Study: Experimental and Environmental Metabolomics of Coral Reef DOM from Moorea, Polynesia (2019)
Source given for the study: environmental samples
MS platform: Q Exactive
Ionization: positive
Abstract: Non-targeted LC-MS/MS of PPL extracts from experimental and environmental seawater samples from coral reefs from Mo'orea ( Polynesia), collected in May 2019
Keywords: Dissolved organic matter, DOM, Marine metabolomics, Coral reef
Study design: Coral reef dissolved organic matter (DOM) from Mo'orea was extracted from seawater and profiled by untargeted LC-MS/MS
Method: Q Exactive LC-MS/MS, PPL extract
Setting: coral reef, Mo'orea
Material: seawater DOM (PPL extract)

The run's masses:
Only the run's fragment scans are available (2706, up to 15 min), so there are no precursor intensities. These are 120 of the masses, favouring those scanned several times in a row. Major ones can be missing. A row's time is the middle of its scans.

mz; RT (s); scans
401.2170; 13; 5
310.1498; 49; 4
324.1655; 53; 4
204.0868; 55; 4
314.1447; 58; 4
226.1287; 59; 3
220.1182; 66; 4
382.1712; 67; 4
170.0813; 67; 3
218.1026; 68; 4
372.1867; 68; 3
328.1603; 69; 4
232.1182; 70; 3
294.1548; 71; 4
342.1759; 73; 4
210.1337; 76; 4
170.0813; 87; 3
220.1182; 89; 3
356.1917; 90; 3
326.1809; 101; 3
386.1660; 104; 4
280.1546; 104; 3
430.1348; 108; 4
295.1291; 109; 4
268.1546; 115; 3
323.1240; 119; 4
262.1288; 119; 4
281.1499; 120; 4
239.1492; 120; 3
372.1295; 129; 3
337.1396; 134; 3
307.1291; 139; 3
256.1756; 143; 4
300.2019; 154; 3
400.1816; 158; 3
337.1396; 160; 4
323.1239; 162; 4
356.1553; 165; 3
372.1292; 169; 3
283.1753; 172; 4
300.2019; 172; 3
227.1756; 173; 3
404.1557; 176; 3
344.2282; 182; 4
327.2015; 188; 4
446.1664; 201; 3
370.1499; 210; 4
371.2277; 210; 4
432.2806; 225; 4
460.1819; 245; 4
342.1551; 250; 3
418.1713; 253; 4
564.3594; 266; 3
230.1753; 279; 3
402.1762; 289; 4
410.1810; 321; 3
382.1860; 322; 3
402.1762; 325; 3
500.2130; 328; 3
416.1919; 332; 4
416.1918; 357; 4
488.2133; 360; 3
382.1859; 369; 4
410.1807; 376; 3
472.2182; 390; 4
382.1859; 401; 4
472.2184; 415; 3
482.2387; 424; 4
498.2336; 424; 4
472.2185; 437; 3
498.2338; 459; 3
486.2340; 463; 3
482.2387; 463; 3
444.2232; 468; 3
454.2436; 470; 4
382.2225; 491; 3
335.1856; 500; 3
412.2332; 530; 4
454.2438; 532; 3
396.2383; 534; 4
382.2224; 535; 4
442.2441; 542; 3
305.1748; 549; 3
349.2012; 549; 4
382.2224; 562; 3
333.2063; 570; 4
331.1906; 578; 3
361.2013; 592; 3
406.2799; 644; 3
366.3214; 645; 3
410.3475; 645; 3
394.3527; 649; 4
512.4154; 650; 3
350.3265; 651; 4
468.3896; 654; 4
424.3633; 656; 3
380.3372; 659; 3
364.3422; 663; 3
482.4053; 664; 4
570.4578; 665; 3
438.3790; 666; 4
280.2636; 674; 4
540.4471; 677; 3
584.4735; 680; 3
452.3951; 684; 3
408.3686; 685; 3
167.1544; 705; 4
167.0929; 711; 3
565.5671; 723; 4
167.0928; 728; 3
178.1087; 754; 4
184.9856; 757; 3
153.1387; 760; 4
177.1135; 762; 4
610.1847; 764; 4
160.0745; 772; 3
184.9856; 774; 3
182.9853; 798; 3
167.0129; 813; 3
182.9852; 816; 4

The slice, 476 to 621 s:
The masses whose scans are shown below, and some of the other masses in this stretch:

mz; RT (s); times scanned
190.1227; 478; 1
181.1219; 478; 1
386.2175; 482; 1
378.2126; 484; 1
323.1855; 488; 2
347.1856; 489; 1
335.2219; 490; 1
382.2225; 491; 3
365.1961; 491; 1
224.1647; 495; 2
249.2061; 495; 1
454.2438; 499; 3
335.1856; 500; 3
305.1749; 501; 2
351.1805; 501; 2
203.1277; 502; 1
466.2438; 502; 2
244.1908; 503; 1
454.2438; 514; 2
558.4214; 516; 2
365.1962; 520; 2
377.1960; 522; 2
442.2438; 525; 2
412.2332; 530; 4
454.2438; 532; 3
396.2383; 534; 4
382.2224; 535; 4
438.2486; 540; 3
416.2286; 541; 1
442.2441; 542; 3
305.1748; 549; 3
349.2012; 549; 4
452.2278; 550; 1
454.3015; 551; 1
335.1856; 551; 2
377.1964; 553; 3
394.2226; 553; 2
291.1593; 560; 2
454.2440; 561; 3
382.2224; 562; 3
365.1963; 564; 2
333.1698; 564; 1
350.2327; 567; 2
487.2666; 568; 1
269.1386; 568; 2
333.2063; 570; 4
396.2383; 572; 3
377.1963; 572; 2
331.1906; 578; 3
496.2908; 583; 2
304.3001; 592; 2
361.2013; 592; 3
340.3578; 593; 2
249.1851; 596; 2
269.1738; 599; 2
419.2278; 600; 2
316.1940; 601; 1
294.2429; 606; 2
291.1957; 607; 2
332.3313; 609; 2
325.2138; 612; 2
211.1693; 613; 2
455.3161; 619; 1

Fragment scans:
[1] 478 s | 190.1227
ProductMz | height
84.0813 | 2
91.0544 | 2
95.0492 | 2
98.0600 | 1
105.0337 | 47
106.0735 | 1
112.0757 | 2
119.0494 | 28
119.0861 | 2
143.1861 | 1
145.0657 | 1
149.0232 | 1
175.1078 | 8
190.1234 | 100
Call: Composition C12H16NO+; not identified further.
Peaks: 105.0337 C7H5O+ loss of C5H11N; 119.0494 C8H7O+ loss of C4H9N; 190.1234 precursor

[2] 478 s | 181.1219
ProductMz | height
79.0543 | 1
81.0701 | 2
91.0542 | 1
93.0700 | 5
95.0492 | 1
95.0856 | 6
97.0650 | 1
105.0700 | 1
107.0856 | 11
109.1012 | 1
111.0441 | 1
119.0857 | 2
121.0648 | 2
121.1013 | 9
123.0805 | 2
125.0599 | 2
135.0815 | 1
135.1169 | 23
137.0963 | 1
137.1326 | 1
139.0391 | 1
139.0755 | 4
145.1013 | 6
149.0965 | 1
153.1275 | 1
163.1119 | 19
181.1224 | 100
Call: Level 2: Dihydroactinidiolide | C11H16O2 | [M+H]+ | CC1(C)CCCC2(C)OC(=O)C=C12.
Peaks: 79.0543 C6H7+; 81.0701 C6H9+; 91.0542 C7H7+ loss of C4H10O2; 93.0700 C7H9+ loss of C4H8O2; 95.0856 C7H11+ loss of C4H6O2; 97.0650 C6H9O+ loss of C5H8O; 105.0700 C8H9+ loss of C3H8O2; 107.0856 C8H11+ loss of C3H6O2; 109.1012 C8H13+ loss of C3H4O2; 111.0441 C6H7O2+ loss of C5H10; 119.0857 C9H11+ loss of C2H6O2; 121.0648 C8H9O+ loss of C3H8O; 121.1013 C9H13+ loss of C2H4O2; 123.0805 C8H11O+ loss of C3H6O; 125.0599 C7H9O2+ loss of C4H8; 135.1169 C10H15+ loss of CH2O2; 137.1326 C10H17+ loss of CO2; 139.0755 C8H11O2+ loss of C3H6; 145.1013 C11H13+ loss of 2 H2O; 153.1275 C10H17O+ loss of CO; 163.1119 C11H15O+ loss of H2O; 181.1224 precursor

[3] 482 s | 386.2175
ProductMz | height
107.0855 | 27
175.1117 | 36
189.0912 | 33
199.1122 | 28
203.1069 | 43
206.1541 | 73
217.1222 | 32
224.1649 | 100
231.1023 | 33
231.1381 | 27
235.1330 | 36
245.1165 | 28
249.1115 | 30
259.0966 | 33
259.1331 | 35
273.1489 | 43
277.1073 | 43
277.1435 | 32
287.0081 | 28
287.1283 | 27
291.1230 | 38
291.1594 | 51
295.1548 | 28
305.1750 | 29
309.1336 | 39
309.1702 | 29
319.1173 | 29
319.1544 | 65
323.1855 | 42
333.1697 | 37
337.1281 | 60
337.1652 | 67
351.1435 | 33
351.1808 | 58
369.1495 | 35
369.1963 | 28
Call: Composition C19H32NO7+; not identified further.
Peaks: 107.0855 C8H11+; 175.1117 C12H15O+; 189.0912 C12H13O2+; 199.1122 C14H15O+; 203.1069 C13H15O2+; 206.1541 C13H20NO+; 224.1649 C13H22NO2+; 235.1330 C14H19O3+; 259.1331 C16H19O3+; 273.1489 C17H21O3+; 277.1435 C16H21O4+; 287.1283 C17H19O4+; 291.1230 C16H19O5+; 291.1594 C17H23O4+; 295.1548 C16H23O5+ loss of C3H9NO2; 305.1750 C18H25O4+; 309.1336 C16H21O6+; 309.1702 C17H25O5+ loss of C2H7NO2; 319.1544 C18H23O5+; 323.1855 C18H27O5+ loss of CH5NO2; 333.1697 C19H25O5+ loss of 2 H2O + NH3; 337.1652 C18H25O6+; 351.1808 C19H27O6+ loss of H2O + NH3

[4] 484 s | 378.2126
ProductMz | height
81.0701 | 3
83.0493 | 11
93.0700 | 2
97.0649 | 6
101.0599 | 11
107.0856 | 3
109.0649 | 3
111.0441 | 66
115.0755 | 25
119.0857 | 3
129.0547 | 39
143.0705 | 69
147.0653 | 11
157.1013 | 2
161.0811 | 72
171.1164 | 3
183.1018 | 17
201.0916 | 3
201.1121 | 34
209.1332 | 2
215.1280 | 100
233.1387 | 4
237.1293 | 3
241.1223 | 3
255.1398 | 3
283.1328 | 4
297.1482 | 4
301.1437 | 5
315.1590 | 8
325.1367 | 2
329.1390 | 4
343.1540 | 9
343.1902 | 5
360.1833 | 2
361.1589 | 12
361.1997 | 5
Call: Likely formula C17H28O8 ([M+NH4]+, ion C17H32NO8+). Class: Carboxylic acids and derivatives.
Ranked candidates for C17H28O8 [M+NH4]+: COC(=O)CCCCC(=O)OCCCCOC(=O)CCCCC(=O)O (in silico) (7%); O=C(O)CCCCCC(=O)OCCCCOC(=O)CCCCC(=O)O (in silico) (4%); other (89%)
Peaks: 83.0493 C5H7O+; 97.0649 C6H9O+; 101.0599 C5H9O2+; 111.0441 C6H7O2+; 115.0755 C6H11O2+; 129.0547 C6H9O3+; 143.0705 C7H11O3+; 147.0653 C6H11O4+; 161.0811 C7H13O4+; 183.1018 C10H15O3+; 201.1121 C10H17O4+; 215.1280 C11H19O4+

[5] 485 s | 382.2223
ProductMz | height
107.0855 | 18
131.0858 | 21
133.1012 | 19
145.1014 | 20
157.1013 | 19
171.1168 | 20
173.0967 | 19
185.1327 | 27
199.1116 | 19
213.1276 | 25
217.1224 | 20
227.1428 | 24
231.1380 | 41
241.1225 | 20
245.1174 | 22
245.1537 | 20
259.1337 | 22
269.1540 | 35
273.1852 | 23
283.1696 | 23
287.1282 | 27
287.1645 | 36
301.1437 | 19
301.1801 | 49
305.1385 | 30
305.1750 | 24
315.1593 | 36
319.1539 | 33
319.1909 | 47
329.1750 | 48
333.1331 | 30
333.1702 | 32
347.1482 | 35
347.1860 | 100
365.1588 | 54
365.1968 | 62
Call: Likely formula C20H28O6 ([M+NH4]+, ion C20H32NO6+).
Peaks: 107.0855 C8H11+; 131.0858 C10H11+; 133.1012 C10H13+; 145.1014 C11H13+; 157.1013 C12H13+; 171.1168 C13H15+; 173.0967 C12H13O+; 185.1327 C14H17+; 199.1116 C14H15O+; 217.1224 C14H17O2+; 231.1380 C15H19O2+; 245.1537 C16H21O2+; 269.1540 C18H21O2+; 273.1852 C18H25O2+; 283.1696 C19H23O2+; 287.1282 C17H19O4+; 287.1645 C18H23O3+; 301.1437 C18H21O4+; 301.1801 C19H25O3+; 305.1385 C17H21O5+; 305.1750 C18H25O4+ loss of C2H7NO2; 315.1593 C19H23O4+; 319.1539 C18H23O5+; 319.1909 C19H27O4+ loss of CH5NO2; 329.1750 C20H25O4+ loss of 2 H2O + NH3; 333.1702 C19H25O5+; 347.1860 C20H27O5+ loss of H2O + NH3; 365.1968 C20H29O6+ loss of NH3

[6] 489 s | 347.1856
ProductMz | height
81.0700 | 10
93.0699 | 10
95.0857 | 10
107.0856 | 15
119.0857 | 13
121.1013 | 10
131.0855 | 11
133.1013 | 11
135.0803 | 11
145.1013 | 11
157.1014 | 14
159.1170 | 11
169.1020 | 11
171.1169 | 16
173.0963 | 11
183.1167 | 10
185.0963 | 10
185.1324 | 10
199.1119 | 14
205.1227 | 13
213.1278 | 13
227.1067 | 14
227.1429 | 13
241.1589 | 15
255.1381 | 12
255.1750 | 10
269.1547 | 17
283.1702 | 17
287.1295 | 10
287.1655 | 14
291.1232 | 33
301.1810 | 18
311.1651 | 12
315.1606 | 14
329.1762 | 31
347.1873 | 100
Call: Composition C20H27O5+; not identified further.
Peaks: 81.0700 C6H9+; 93.0699 C7H9+; 95.0857 C7H11+; 107.0856 C8H11+; 119.0857 C9H11+; 121.1013 C9H13+; 131.0855 C10H11+; 133.1013 C10H13+; 135.0803 C9H11O+; 145.1013 C11H13+; 157.1014 C12H13+; 159.1170 C12H15+; 169.1020 C13H13+; 171.1169 C13H15+; 173.0963 C12H13O+; 183.1167 C14H15+; 185.0963 C13H13O+; 185.1324 C14H17+; 199.1119 C14H15O+; 205.1227 C13H17O2+; 213.1278 C15H17O+; 227.1067 C15H15O2+; 227.1429 C16H19O+; 241.1589 C17H21O+; 255.1381 C17H19O2+ loss of C3H8O3; 255.1750 C18H23O+ loss of C2H4O4; 269.1547 C18H21O2+ loss of C2H6O3; 283.1702 C19H23O2+ loss of CH2O2 + H2O; 287.1655 C18H23O3+ loss of C2H4O2; 291.1232 C16H19O5+ loss of C4H8; 301.1810 C19H25O3+ loss of CH2O2; 311.1651 C20H23O3+ loss of 2 H2O; 347.1873 precursor

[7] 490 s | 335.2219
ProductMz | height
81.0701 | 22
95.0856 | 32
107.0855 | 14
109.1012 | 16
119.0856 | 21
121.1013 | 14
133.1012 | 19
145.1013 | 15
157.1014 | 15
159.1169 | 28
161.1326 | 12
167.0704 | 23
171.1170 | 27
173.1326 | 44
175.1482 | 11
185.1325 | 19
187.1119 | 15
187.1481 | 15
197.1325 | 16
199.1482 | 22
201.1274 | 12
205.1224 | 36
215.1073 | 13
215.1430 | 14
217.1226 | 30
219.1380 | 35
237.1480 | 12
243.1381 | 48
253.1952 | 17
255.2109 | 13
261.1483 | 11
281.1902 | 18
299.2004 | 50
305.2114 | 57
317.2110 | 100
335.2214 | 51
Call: Composition C20H31O4+; not identified further.
Peaks: 81.0701 C6H9+; 95.0856 C7H11+; 107.0855 C8H11+; 109.1012 C8H13+; 119.0856 C9H11+; 121.1013 C9H13+; 133.1012 C10H13+; 145.1013 C11H13+; 157.1014 C12H13+; 159.1169 C12H15+; 161.1326 C12H17+; 167.0704 C9H11O3+; 171.1170 C13H15+; 173.1326 C13H17+; 175.1482 C13H19+; 185.1325 C14H17+; 187.1119 C13H15O+; 187.1481 C14H19+; 199.1482 C15H19+; 201.1274 C14H17O+; 205.1224 C13H17O2+; 215.1430 C15H19O+; 217.1226 C14H17O2+; 219.1380 C14H19O2+; 237.1480 C14H21O3+ loss of C6H10O; 253.1952 C19H25+; 255.2109 C19H27+ loss of CH4O4; 261.1483 C16H21O3+ loss of C4H10O; 281.1902 C20H25O+ loss of 3 H2O; 299.2004 C20H27O2+ loss of 2 H2O; 305.2114 C19H29O3+ loss of CH2O; 317.2110 C20H29O3+ loss of H2O; 335.2214 precursor

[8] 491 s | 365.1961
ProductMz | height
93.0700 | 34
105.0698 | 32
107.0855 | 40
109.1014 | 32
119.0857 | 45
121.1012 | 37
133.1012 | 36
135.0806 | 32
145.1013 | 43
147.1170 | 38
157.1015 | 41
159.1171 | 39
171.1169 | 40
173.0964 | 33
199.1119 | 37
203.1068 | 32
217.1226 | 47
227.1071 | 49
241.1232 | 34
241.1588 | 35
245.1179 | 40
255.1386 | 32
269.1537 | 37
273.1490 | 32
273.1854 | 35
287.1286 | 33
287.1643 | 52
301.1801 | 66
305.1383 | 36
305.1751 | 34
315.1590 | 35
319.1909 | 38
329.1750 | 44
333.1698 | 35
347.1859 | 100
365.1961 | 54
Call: Appears at about the same time as scan 5, and the two masses fit one molecule, C20H28O6, as [M+NH4]+ there and [M+H]+ here. That would make the ion C20H29O6+.
Peaks: 93.0700 C7H9+; 105.0698 C8H9+; 107.0855 C8H11+; 109.1014 C8H13+; 119.0857 C9H11+; 121.1012 C9H13+; 133.1012 C10H13+; 135.0806 C9H11O+; 145.1013 C11H13+; 147.1170 C11H15+; 157.1015 C12H13+; 159.1171 C12H15+; 171.1169 C13H15+; 173.0964 C12H13O+; 199.1119 C14H15O+; 203.1068 C13H15O2+; 217.1226 C14H17O2+; 241.1588 C17H21O+; 245.1179 C15H17O3+; 255.1386 C17H19O2+; 269.1537 C18H21O2+; 273.1490 C17H21O3+ loss of C3H8O3; 273.1854 C18H25O2+ loss of C2H4O4; 287.1286 C17H19O4+; 287.1643 C18H23O3+ loss of C2H6O3; 301.1801 C19H25O3+ loss of CH2O2 + H2O; 305.1383 C17H21O5+ loss of C3H8O; 305.1751 C18H25O4+ loss of C2H4O2; 315.1590 C19H23O4+; 319.1909 C19H27O4+ loss of CH2O2; 329.1750 C20H25O4+ loss of 2 H2O; 333.1698 C19H25O5+ loss of CH4O; 347.1859 C20H27O5+ loss of H2O; 365.1961 precursor

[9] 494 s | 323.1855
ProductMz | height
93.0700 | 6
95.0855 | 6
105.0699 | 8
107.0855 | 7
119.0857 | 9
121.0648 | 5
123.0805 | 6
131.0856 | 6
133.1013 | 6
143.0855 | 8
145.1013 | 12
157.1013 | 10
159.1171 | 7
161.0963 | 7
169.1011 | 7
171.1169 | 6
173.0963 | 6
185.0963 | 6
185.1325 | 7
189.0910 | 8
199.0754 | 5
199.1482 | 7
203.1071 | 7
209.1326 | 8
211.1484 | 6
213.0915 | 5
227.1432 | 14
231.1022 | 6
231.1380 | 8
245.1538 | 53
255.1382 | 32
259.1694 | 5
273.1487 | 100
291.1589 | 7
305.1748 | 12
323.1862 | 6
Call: Likely formula C18H26O5 ([M+H]+, ion C18H27O5+).
Peaks: 93.0700 C7H9+; 95.0855 C7H11+; 105.0699 C8H9+; 107.0855 C8H11+; 119.0857 C9H11+; 121.0648 C8H9O+; 123.0805 C8H11O+; 131.0856 C10H11+; 133.1013 C10H13+; 143.0855 C11H11+; 145.1013 C11H13+; 157.1013 C12H13+; 159.1171 C12H15+; 161.0963 C11H13O+; 169.1011 C13H13+; 171.1169 C13H15+; 173.0963 C12H13O+; 185.1325 C14H17+; 189.0910 C12H13O2+; 199.1482 C15H19+; 203.1071 C13H15O2+; 209.1326 C16H17+; 211.1484 C16H19+; 227.1432 C16H19O+; 231.1380 C15H19O2+ loss of C3H8O3; 245.1538 C16H21O2+ loss of C2H6O3; 255.1382 C17H19O2+; 259.1694 C17H23O2+ loss of CH2O2 + H2O; 273.1487 C17H21O3+; 291.1589 C17H23O4+ loss of CH4O; 305.1748 C18H25O4+ loss of H2O; 323.1862 precursor

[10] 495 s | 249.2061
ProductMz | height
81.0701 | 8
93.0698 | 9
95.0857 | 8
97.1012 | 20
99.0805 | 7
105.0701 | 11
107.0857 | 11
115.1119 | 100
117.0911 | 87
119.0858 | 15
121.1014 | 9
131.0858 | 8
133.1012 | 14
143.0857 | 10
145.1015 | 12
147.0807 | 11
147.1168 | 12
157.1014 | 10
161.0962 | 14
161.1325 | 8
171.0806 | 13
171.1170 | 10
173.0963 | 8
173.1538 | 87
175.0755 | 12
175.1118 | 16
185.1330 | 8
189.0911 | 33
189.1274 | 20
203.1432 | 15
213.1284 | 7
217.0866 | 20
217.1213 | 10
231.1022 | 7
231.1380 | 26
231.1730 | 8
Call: Likely formula C13H28O4 ([M+H]+, ion C13H29O4+). Class: Organooxygen compounds.
Peaks: 81.0701 C6H9+; 93.0698 C7H9+; 95.0857 C7H11+; 97.1012 C7H13+; 99.0805 C6H11O+; 105.0701 C8H9+; 107.0857 C8H11+; 115.1119 C7H15O+; 117.0911 C6H13O2+; 119.0858 C9H11+; 121.1014 C9H13+; 133.1012 C10H13+; 147.1168 C11H15+; 161.1325 C12H17+; 173.1538 C10H21O2+ loss of C3H8O2

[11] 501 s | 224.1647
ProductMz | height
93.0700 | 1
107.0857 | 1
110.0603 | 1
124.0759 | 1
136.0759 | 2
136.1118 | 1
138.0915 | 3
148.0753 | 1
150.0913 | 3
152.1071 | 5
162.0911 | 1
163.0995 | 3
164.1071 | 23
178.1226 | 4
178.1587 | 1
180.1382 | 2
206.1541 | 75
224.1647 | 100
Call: Likely formula C13H21NO2 ([M+H]+, ion C13H22NO2+).
Peaks: 138.0915 C8H12NO+ loss of C5H10O; 152.1071 C9H14NO+ loss of C4H8O; 164.1071 C10H14NO+ loss of C3H8O; 178.1226 C11H16NO+ loss of C2H6O; 206.1541 C13H20NO+ loss of H2O; 224.1647 precursor

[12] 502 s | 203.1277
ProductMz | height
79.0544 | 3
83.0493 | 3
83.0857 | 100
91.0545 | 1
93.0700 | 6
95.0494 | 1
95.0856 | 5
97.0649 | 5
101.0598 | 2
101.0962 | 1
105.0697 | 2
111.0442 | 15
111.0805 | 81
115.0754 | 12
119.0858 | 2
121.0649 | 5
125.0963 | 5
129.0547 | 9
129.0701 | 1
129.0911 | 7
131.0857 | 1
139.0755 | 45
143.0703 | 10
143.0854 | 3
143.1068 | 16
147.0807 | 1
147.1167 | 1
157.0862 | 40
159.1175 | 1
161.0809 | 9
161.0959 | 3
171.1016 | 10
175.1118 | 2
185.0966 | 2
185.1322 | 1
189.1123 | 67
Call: Likely formula C10H18O4 ([M+H]+, ion C10H19O4+). Class: Fatty Acyls.
Ranked candidates for C10H18O4 [M+H]+: 8-ethoxy-8-oxooctanoic acid, CCOC(=O)CCCCCCC(=O)O (18%); Dimethyl suberate, COC(=O)CCCCCCC(=O)OC (13%); Sebacic acid, O=C(O)CCCCCCCCC(=O)O (9%); COC(=O)CCCCCCCC(=O)O (8%); other (52%)
Peaks: 83.0857 C6H11+; 93.0700 C7H9+; 95.0856 C7H11+; 97.0649 C6H9O+; 111.0442 C6H7O2+; 111.0805 C7H11O+ loss of C3H8O3; 115.0754 C6H11O2+ loss of C4H8O2; 121.0649 C8H9O+; 125.0963 C8H13O+ loss of C2H6O3; 129.0547 C6H9O3+ loss of C4H10O; 129.0911 C7H13O2+ loss of C3H6O2; 139.0755 C8H11O2+; 143.0703 C7H11O3+ loss of C3H8O; 143.1068 C8H15O2+ loss of C2H4O2; 157.0862 C8H13O3+ loss of C2H6O; 161.0809 C7H13O4+ loss of C3H6; 171.1016 C9H15O3+ loss of CH4O; 189.1123 C9H17O4+ loss of CH2

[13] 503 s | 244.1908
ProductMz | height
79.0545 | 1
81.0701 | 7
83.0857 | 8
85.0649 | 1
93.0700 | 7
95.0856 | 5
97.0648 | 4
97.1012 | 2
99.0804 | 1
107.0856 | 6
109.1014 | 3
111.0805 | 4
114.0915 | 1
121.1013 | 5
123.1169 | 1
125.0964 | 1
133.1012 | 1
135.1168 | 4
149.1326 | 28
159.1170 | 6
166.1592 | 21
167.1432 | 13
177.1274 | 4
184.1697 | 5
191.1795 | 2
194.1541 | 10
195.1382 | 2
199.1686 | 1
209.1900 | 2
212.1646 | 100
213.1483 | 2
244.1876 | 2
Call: Likely formula C13H25NO3 ([M+H]+, ion C13H26NO3+). Class: Fatty Acyls.
Peaks: 81.0701 C6H9+; 83.0857 C6H11+; 93.0700 C7H9+; 95.0856 C7H11+; 107.0856 C8H11+; 111.0805 C7H11O+; 121.1013 C9H13+; 149.1326 C11H17+; 159.1170 C12H15+; 166.1592 C11H20N+ loss of C2H6O3; 167.1432 C11H19O+ loss of C2H7NO2; 177.1274 C12H17O+; 184.1697 C11H22NO+ loss of C2H4O2; 194.1541 C12H20NO+; 212.1646 C12H22NO2+ loss of CH4O

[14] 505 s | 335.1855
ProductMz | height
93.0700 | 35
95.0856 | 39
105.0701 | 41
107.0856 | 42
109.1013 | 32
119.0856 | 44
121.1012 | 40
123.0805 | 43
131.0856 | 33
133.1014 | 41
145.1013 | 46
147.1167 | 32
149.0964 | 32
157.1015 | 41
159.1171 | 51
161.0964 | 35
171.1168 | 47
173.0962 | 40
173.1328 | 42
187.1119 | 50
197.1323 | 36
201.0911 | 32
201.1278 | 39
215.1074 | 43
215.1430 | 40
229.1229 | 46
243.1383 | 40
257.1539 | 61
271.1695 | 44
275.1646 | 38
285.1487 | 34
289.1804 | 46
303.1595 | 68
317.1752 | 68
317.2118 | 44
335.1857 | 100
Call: Composition C19H27O5+; not identified further.
Peaks: 93.0700 C7H9+; 95.0856 C7H11+; 105.0701 C8H9+; 107.0856 C8H11+; 109.1013 C8H13+; 119.0856 C9H11+; 121.1012 C9H13+; 123.0805 C8H11O+; 131.0856 C10H11+; 133.1014 C10H13+; 145.1013 C11H13+; 147.1167 C11H15+; 149.0964 C10H13O+; 157.1015 C12H13+; 159.1171 C12H15+; 161.0964 C11H13O+; 171.1168 C13H15+; 173.0962 C12H13O+; 173.1328 C13H17+; 187.1119 C13H15O+; 197.1323 C15H17+; 201.0911 C13H13O2+; 201.1278 C14H17O+; 215.1074 C14H15O2+; 215.1430 C15H19O+; 229.1229 C15H17O2+; 243.1383 C16H19O2+ loss of C3H8O3; 257.1539 C17H21O2+ loss of C2H6O3; 271.1695 C18H23O2+ loss of CH2O2 + H2O; 275.1646 C17H23O3+ loss of C2H4O2; 285.1487 C18H21O3+; 289.1804 C18H25O3+ loss of CH2O2; 303.1595 C18H23O4+ loss of CH4O; 317.1752 C19H25O4+ loss of H2O; 335.1857 precursor

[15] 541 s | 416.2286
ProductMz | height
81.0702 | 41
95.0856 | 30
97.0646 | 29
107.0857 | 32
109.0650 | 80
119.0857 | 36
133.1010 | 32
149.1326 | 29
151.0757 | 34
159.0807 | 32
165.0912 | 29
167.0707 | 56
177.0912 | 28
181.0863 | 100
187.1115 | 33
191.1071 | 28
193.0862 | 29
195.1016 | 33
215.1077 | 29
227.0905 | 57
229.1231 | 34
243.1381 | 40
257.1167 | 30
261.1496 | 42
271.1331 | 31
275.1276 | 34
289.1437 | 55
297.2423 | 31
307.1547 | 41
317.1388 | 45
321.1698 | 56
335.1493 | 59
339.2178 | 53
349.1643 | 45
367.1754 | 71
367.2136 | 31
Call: Ion formula probably C20H34NO8+. A better scan would help confirm this.
Peaks: 81.0702 C6H9+; 95.0856 C7H11+; 97.0646 C6H9O+; 107.0857 C8H11+; 109.0650 C7H9O+; 119.0857 C9H11+; 133.1010 C10H13+; 149.1326 C11H17+; 151.0757 C9H11O2+; 159.0807 C11H11O+; 165.0912 C10H13O2+; 167.0707 C9H11O3+; 177.0912 C11H13O2+; 181.0863 C10H13O3+; 187.1115 C13H15O+; 191.1071 C12H15O2+; 193.0862 C11H13O3+; 195.1016 C11H15O3+; 215.1077 C14H15O2+; 271.1331 C17H19O3+; 289.1437 C17H21O4+; 297.2423 C18H33O3+; 307.1547 C17H23O5+; 317.1388 C18H21O5+; 321.1698 C18H25O5+; 335.1493 C18H23O6+; 339.2178 C19H31O5+ loss of CH3NO3; 349.1643 C19H25O6+; 367.1754 C19H27O7+

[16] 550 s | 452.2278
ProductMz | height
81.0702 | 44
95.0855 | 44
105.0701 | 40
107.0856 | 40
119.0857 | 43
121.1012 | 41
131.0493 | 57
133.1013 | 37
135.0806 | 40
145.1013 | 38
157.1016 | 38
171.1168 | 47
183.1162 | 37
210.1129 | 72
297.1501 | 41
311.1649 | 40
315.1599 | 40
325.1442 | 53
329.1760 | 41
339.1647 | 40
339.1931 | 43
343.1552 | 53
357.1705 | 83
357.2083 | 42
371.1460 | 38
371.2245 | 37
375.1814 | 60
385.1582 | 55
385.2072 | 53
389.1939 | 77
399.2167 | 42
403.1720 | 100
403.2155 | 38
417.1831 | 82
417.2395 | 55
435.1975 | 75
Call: Ion formula probably C23H34NO8+. This ion alone may not settle the call.
Peaks: 81.0702 C6H9+; 95.0855 C7H11+; 105.0701 C8H9+; 107.0856 C8H11+; 119.0857 C9H11+; 121.1012 C9H13+; 131.0493 C9H7O+; 133.1013 C10H13+; 135.0806 C9H11O+; 145.1013 C11H13+; 157.1016 C12H13+; 171.1168 C13H15+; 183.1162 C14H15+; 210.1129 C11H16NO3+; 311.1649 C20H23O3+; 315.1599 C19H23O4+; 325.1442 C20H21O4+; 329.1760 C20H25O4+; 343.1552 C20H23O5+; 357.1705 C21H25O5+; 375.1814 C21H27O6+ loss of C2H7NO2

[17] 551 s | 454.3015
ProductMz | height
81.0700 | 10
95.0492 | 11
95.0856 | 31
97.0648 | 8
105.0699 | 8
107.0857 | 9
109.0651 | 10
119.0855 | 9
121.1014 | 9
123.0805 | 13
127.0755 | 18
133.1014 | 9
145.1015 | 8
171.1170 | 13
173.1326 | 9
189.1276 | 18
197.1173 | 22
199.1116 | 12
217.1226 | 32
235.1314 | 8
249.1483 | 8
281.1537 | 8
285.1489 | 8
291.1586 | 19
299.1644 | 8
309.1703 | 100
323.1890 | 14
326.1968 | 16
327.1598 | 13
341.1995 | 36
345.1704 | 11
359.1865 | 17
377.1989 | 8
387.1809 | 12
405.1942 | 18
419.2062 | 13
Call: Ion formula probably C21H44NO9+. This ion alone may not settle the call. Much of the strong signal is not assigned to this ion.

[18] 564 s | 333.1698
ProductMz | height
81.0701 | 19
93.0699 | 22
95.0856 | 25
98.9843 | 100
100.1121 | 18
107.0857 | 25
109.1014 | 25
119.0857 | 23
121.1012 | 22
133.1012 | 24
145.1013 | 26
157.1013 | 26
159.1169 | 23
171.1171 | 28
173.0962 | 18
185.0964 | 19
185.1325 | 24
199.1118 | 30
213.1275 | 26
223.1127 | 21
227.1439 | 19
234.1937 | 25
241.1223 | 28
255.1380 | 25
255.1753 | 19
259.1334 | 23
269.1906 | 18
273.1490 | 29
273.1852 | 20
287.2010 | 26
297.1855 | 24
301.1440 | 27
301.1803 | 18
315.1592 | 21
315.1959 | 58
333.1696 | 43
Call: Composition C19H25O5+; not identified further. May be an in-source fragment.
Peaks: 81.0701 C6H9+; 93.0699 C7H9+; 95.0856 C7H11+; 107.0857 C8H11+; 109.1014 C8H13+; 119.0857 C9H11+; 121.1012 C9H13+; 133.1012 C10H13+; 145.1013 C11H13+; 157.1013 C12H13+; 159.1169 C12H15+; 171.1171 C13H15+; 173.0962 C12H13O+; 185.0964 C13H13O+; 185.1325 C14H17+; 199.1118 C14H15O+; 213.1275 C15H17O+; 223.1127 C16H15O+; 227.1439 C16H19O+; 241.1223 C16H17O2+ loss of C3H8O3; 255.1380 C17H19O2+ loss of C2H6O3; 255.1753 C18H23O+ loss of CH2O4; 259.1334 C16H19O3+ loss of C3H6O2; 273.1490 C17H21O3+ loss of C2H4O2; 301.1440 C18H21O4+ loss of CH4O; 315.1592 C19H23O4+ loss of H2O; 333.1696 precursor

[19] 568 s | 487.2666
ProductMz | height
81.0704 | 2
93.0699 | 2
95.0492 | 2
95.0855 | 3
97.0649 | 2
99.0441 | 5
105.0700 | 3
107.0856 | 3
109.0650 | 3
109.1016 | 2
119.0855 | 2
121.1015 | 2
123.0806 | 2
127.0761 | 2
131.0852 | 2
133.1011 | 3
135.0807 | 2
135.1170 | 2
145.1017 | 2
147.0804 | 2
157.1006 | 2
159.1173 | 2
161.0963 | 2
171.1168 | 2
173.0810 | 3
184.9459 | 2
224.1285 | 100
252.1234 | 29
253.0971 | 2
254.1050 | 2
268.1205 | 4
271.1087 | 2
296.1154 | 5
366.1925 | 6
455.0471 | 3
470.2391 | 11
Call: Likely formula C23H35NO9 ([M+NH4]+, ion C23H39N2O9+).
Peaks: 99.0441 C5H7O2+; 224.1285 C12H18NO3+; 252.1234 C13H18NO4+; 366.1925 C19H28NO6+; 470.2391 C23H36NO9+ loss of NH3

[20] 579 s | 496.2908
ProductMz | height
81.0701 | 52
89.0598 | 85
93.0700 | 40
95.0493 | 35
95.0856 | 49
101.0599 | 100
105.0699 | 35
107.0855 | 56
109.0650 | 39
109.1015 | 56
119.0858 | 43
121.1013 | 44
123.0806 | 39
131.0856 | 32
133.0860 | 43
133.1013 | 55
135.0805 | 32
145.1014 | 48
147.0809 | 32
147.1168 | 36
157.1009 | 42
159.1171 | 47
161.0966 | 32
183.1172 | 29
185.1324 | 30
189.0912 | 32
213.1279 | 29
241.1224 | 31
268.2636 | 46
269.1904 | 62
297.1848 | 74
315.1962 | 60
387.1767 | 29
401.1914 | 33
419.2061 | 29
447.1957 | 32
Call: Composition C26H42NO8+; not identified further.
Peaks: 81.0701 C6H9+; 89.0598 C4H9O2+; 93.0700 C7H9+; 95.0493 C6H7O+; 95.0856 C7H11+; 101.0599 C5H9O2+; 105.0699 C8H9+; 107.0855 C8H11+; 109.0650 C7H9O+; 109.1015 C8H13+; 119.0858 C9H11+; 121.1013 C9H13+; 123.0806 C8H11O+; 131.0856 C10H11+; 133.0860 C6H13O3+; 133.1013 C10H13+; 135.0805 C9H11O+; 145.1014 C11H13+; 147.0809 C10H11O+; 147.1168 C11H15+; 157.1009 C12H13+; 159.1171 C12H15+; 161.0966 C11H13O+; 183.1172 C14H15+; 185.1324 C14H17+; 189.0912 C12H13O2+; 213.1279 C15H17O+; 241.1224 C16H17O2+; 268.2636 C17H34NO+; 269.1904 C19H25O+; 315.1962 C20H27O3+; 419.2061 C23H31O7+

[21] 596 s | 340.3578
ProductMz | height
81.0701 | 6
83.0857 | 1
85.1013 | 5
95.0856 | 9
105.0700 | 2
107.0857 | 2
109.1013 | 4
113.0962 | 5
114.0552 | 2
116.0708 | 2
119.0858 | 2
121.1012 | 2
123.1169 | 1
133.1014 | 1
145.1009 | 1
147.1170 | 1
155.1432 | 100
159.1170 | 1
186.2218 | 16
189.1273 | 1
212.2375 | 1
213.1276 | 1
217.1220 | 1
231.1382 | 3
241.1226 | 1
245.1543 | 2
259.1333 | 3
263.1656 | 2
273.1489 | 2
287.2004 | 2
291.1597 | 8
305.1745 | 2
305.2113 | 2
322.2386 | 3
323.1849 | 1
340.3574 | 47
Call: Composition C22H46NO+; not identified further.
Peaks: 81.0701 C6H9+; 85.1013 C6H13+; 95.0856 C7H11+; 113.0962 C7H13O+; 155.1432 C10H19O+; 186.2218 C12H28N+; 340.3574 precursor

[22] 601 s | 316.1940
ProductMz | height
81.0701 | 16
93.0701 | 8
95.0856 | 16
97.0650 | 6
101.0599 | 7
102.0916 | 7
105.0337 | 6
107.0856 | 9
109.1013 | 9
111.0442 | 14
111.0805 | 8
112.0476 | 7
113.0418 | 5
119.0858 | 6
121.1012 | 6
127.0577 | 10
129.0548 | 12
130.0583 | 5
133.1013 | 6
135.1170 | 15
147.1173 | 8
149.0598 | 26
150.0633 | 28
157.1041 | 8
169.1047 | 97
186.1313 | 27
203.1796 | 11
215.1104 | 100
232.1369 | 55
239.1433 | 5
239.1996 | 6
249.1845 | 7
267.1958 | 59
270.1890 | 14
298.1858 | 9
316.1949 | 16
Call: Likely formula C16H29NO3S ([M+H]+, ion C16H30NO3S+).
Peaks: 81.0701 C6H9+; 93.0701 C7H9+; 95.0856 C7H11+; 97.0650 C6H9O+; 101.0599 C5H9O2+; 102.0916 C5H12NO+; 105.0337 C7H5O+; 107.0856 C8H11+; 109.1013 C8H13+; 111.0442 C6H7O2+; 111.0805 C7H11O+; 113.0418 C6H9S+; 119.0858 C9H11+; 121.1012 C9H13+; 127.0577 C7H11S+; 129.0548 C6H9O3+; 133.1013 C10H13+; 135.1170 C10H15+; 147.1173 C11H15+; 149.0598 C9H9O2+; 157.1041 C9H17S+; 169.1047 C10H17S+; 186.1313 C10H20NS+; 203.1796 C15H23+; 215.1104 C11H19O2S+; 232.1369 C11H22NO2S+ loss of C5H8O; 249.1845 C16H25O2+; 267.1958 C16H27O3+ loss of H3NS; 270.1890 C15H28NOS+ loss of CH2O2; 316.1949 precursor

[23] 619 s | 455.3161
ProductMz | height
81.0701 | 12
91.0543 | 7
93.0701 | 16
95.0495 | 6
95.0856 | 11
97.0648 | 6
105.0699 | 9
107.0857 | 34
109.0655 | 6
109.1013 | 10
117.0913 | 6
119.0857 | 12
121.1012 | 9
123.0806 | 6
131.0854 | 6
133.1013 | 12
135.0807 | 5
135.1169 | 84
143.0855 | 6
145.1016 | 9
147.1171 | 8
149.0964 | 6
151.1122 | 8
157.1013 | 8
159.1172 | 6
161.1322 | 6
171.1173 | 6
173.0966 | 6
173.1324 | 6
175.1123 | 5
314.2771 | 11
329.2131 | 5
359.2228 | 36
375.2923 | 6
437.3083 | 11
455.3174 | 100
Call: Composition C29H43O4+; not identified further.
Peaks: 81.0701 C6H9+; 91.0543 C7H7+; 93.0701 C7H9+; 95.0495 C6H7O+; 95.0856 C7H11+; 97.0648 C6H9O+; 105.0699 C8H9+; 107.0857 C8H11+; 109.0655 C7H9O+; 109.1013 C8H13+; 117.0913 C6H13O2+; 119.0857 C9H11+; 121.1012 C9H13+; 123.0806 C8H11O+; 131.0854 C10H11+; 133.1013 C10H13+; 135.0807 C9H11O+; 135.1169 C10H15+; 143.0855 C11H11+; 145.1016 C11H13+; 147.1171 C11H15+; 149.0964 C10H13O+; 151.1122 C10H15O+; 157.1013 C12H13+; 159.1172 C12H15+; 161.1322 C12H17+; 171.1173 C13H15+; 173.0966 C12H13O+; 173.1324 C13H17+; 175.1123 C12H15O+; 359.2228 C22H31O4+ loss of C7H12; 455.3174 precursor

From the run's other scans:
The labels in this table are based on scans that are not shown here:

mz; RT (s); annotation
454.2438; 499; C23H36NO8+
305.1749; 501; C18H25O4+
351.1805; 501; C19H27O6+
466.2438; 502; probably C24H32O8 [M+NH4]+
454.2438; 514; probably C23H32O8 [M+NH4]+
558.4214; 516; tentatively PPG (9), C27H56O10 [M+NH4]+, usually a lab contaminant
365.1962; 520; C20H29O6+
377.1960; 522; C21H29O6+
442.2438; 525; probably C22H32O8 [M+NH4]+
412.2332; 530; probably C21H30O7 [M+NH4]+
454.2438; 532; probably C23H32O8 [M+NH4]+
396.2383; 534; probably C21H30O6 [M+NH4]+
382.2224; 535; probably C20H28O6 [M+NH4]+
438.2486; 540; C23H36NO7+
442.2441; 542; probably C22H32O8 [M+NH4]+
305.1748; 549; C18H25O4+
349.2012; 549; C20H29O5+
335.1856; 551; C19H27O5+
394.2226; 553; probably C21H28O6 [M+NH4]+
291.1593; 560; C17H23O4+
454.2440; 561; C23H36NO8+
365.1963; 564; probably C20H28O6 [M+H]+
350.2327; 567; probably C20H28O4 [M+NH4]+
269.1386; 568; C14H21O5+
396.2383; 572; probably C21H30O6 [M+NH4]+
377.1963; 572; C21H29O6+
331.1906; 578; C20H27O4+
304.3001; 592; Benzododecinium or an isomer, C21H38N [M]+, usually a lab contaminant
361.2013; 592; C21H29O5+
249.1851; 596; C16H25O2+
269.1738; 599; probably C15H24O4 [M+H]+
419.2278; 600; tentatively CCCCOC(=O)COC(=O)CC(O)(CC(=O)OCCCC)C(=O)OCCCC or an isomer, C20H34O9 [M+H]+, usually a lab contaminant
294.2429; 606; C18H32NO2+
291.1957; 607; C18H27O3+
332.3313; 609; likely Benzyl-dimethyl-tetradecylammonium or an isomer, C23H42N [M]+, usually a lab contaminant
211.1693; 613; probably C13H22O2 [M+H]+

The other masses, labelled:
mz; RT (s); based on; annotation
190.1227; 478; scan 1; C12H16NO+
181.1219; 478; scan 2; putatively Dihydroactinidiolide, C11H16O2 [M+H]+
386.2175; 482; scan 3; C19H32NO7+
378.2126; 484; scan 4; probably C17H28O8 [M+NH4]+
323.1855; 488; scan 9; probably C18H26O5 [M+H]+
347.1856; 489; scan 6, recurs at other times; C20H27O5+ (perhaps background, or a peak's tail)
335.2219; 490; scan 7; C20H31O4+
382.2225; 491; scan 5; probably C20H28O6 [M+NH4]+
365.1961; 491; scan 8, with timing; probably [M+H]+ of the molecule that gives 382.2225 (C20H28O6)
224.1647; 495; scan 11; probably C13H21NO2 [M+H]+
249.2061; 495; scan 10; probably C13H28O4 [M+H]+
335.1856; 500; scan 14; C19H27O5+
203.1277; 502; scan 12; probably C10H18O4 [M+H]+
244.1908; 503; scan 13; probably C13H25NO3 [M+H]+
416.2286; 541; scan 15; tentatively C20H34NO8+
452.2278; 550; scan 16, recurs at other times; tentatively C23H34NO8+ (perhaps background, or a peak's tail)
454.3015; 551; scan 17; tentatively C21H44NO9+ (the spectrum may be mixed)
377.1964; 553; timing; probably [M+H]+ of the molecule that gives 394.2226 (C21H28O6)
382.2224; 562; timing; probably [M+NH4]+ of the molecule that gives 365.1963 (C20H28O6)
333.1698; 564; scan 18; probably C19H25O5+
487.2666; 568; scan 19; probably C23H35NO9 [M+NH4]+
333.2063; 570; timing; probably [M+H]+ of the molecule that gives 350.2327 (C20H28O4)
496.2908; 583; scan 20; C26H42NO8+
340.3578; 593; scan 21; C22H46NO+
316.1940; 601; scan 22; probably C16H29NO3S [M+H]+
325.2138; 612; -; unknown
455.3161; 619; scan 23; C29H43O4+

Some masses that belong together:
- At 491 s, 2 masses probably come from one molecule, C20H28O6: 382.2225 [M+NH4]+ and 365.1961 [M+H]+.
- At 553 s, 2 masses probably come from one molecule, C21H28O6: 394.2226 [M+NH4]+ and 377.1964 [M+H]+.
- At 564 s, 2 masses probably come from one molecule, C20H28O6: 365.1963 [M+H]+ and 382.2224 [M+NH4]+.
- At 567 s, 2 masses probably come from one molecule, C20H28O4: 350.2327 [M+NH4]+ and 333.2063 [M+H]+.